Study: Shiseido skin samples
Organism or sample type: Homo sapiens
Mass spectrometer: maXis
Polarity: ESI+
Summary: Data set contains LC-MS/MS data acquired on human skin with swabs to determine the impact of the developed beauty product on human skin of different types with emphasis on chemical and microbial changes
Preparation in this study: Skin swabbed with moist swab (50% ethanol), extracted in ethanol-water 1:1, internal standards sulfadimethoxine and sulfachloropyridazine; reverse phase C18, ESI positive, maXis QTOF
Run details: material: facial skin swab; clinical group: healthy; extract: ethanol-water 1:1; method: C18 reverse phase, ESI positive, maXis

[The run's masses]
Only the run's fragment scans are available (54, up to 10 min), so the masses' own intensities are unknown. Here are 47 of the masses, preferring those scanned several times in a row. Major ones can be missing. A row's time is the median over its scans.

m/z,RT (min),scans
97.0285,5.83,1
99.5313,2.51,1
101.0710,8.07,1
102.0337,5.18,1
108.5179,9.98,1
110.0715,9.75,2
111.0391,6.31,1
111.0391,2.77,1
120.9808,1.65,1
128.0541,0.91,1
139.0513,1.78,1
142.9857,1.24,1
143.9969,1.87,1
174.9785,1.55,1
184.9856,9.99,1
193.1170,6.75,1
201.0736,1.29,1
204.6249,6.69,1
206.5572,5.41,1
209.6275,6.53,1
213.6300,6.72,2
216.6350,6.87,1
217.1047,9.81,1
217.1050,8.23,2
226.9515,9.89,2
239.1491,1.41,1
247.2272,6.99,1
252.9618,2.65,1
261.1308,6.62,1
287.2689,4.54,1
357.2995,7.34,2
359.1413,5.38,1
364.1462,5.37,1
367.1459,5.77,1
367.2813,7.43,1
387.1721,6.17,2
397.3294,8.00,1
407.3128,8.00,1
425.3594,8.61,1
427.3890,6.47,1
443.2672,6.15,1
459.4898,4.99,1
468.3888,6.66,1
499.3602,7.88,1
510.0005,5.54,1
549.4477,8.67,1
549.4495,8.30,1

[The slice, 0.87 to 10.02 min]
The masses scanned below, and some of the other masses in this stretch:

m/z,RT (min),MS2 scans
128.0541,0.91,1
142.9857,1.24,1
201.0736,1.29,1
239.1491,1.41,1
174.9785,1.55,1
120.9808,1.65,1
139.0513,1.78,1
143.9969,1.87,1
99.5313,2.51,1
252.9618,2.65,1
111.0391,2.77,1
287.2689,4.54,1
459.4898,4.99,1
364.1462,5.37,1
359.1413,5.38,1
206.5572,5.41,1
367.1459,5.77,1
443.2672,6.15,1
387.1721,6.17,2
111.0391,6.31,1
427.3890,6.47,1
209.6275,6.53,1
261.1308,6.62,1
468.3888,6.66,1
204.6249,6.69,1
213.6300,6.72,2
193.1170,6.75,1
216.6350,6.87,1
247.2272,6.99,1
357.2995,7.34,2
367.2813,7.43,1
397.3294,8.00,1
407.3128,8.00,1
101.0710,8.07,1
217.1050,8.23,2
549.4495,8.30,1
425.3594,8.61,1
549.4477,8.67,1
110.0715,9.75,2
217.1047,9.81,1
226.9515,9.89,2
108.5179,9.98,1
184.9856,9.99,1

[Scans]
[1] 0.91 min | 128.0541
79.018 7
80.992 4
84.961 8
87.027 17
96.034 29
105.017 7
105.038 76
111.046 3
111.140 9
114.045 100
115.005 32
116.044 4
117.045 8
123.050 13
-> Ion formula probably C6H10NS+. This scan alone may not settle the call. Some main peaks are unassigned, so the spectrum may be mixed.

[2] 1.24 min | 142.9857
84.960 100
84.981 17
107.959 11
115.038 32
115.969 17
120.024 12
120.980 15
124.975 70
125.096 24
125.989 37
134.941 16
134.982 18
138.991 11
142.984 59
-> Reads as inorganic or metal-containing ion. This scan alone may not settle the call.

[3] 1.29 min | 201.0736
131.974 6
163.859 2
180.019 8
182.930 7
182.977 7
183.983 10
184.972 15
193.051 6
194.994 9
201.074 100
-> Reads as inorganic or metal-containing ion. This scan alone may not settle the call.

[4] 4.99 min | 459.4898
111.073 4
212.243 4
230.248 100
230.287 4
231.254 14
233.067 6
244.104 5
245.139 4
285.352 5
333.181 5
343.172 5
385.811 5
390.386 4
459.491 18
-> Ion formula probably C28H63N2O2+. This scan alone may not settle the call.
Peak assignments: 459.491: precursor | 230.248: C14H32NO+

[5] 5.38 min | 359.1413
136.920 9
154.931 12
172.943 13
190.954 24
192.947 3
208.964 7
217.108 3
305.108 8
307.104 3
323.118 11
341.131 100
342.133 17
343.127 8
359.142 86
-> Losses from the precursor: H2O to 341.131, 2 H2O to 323.118.

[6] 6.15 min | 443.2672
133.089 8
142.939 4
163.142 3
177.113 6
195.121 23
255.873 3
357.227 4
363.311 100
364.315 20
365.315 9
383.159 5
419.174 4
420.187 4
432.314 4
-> [M+H]+ of C20H42O8S; a weak lead is CCCCCCCCCCCCOCCOCCOCCOCCOS(=O)(=O)O or something close to it. This scan alone may not settle the call.
Peak assignments: 363.311: C20H43O5+ | 177.113: C8H17O4+

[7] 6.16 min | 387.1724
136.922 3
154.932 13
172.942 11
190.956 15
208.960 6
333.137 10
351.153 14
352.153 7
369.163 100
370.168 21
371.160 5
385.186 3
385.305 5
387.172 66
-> Losses from the precursor: H2O to 369.163, 2 H2O to 351.153.

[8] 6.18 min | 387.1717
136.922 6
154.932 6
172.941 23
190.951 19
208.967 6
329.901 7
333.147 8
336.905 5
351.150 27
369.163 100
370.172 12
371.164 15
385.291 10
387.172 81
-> Losses from the precursor: H2O to 369.163, 2 H2O to 351.150.

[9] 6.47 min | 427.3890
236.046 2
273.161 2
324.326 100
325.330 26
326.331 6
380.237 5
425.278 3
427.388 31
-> [M+H]+ of C25H50N2O3; a weak lead is carboxymethyl-dimethyl-[3-(octadecanoylamino)propyl]azanium, CCCCCCCCCCCCCCCCCC(=O)NCCC[N+](C)(C)CC(=O)[O-] or something close to it.
Peak assignments: 427.388: precursor | 324.326: C21H42NO+

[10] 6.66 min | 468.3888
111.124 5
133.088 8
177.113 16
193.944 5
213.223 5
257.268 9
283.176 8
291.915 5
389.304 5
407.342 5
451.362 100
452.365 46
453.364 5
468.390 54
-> Likely formula C24H50O7 ([M+NH4]+, ion C24H54NO7+). Class: Organooxygen compounds. This scan alone may not settle the call.
Possible structures for C24H50O7 [M+NH4]+ (probability): 0.36 Hexaethylene glycol monododecyl ether, CCCCCCCCCCCCOCCOCCOCCOCCOCCOCCO | 0.03 CCCCCCCCCCC(C)OCCOCCOCCOCCOCCOCCO (in silico) | 0.03 CCCCCCCC(CCCC)OCCOCCOCCOCCOCCOCCO | 0.58 none of these
Peak assignments: 451.362: C24H51O7+ | 407.342: C22H47O6+ | 283.176: C12H27O7+ | 213.223: C14H29O+

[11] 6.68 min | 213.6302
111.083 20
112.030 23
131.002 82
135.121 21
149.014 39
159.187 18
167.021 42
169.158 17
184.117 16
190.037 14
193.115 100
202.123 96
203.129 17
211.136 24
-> No confident match or formula.

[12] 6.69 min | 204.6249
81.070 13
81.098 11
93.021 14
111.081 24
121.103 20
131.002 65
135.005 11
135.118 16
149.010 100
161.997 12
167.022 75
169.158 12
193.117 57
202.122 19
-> No annotation.

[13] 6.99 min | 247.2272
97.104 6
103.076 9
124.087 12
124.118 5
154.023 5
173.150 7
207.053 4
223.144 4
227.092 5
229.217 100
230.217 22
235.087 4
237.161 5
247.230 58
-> Ion formula probably C14H31O3+. This scan alone may not settle the call.
Peak assignments: 247.230: precursor | 229.217: C14H29O2+ | 103.076: C5H11O2+

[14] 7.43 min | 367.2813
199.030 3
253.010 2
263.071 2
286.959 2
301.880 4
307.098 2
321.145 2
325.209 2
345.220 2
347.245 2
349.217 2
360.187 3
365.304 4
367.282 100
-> Ion formula probably C20H40NaO4+. This ion alone may not settle the call.

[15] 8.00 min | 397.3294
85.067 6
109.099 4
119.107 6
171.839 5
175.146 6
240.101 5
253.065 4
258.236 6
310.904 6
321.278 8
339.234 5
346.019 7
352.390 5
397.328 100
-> Low-mass fragments fit 119.107 C6H15O2+, 85.067 C5H9O+.

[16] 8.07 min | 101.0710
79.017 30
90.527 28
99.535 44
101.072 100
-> Ion formula probably C4H9N2O+. This scan alone may not settle the call.

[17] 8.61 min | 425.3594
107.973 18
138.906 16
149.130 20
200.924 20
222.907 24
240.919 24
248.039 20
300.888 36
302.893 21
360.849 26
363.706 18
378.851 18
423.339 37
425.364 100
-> Ion formula probably C24H50NaO4+. This ion alone may not settle the call. Some main peaks are unassigned, so the spectrum may be mixed.

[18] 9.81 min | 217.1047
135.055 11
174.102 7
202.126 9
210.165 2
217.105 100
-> Reads as inorganic or metal-containing ion. This scan alone may not settle the call.

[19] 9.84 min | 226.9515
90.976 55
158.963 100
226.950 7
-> Reads as salt cluster ion.

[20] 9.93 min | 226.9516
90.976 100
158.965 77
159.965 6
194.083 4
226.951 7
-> Reads as salt cluster ion.

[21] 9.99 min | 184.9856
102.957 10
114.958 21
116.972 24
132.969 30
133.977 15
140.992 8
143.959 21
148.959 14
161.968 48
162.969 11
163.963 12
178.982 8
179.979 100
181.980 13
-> Reads as inorganic or metal-containing ion.

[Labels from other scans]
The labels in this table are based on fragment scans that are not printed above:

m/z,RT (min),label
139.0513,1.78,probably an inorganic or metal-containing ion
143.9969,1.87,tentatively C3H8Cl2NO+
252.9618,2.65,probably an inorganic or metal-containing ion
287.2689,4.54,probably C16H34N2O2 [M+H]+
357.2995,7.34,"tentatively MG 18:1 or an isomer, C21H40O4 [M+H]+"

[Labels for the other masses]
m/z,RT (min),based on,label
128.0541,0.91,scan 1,tentatively C6H10NS+ (the spectrum may be mixed)
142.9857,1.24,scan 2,probably an inorganic or metal-containing ion
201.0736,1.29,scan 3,probably an inorganic or metal-containing ion
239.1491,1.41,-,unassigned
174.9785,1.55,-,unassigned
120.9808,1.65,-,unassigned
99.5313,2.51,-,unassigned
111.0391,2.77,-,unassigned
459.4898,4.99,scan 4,tentatively C28H63N2O2+
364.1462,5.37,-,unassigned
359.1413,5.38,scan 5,unassigned
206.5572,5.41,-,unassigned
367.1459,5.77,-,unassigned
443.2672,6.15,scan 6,"tentatively CCCCCCCCCCCCOCCOCCOCCOCCOS(=O)(=O)O or an isomer, C20H42O8S [M+H]+, usually a lab contaminant"
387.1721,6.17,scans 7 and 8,unassigned
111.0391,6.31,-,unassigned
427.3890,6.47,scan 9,"tentatively carboxymethyl-dimethyl-[3-(octadecanoylamino)propyl]azanium or an isomer, C25H50N2O3 [M+H]+, usually a lab contaminant"
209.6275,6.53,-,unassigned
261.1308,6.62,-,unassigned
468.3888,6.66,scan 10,probably C24H50O7 [M+NH4]+
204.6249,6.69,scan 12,unassigned
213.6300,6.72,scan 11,unassigned
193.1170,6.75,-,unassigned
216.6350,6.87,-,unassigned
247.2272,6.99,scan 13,tentatively C14H31O3+
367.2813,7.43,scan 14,tentatively C20H40NaO4+
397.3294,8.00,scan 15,unassigned
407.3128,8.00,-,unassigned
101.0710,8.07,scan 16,tentatively C4H9N2O+
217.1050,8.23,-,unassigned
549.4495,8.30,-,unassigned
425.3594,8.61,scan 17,tentatively C24H50NaO4+ (the spectrum may be mixed)
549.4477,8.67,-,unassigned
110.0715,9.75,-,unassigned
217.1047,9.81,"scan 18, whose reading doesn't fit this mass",unassigned
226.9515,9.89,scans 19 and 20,probably a salt cluster ion
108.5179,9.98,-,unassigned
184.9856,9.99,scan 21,probably an inorganic or metal-containing ion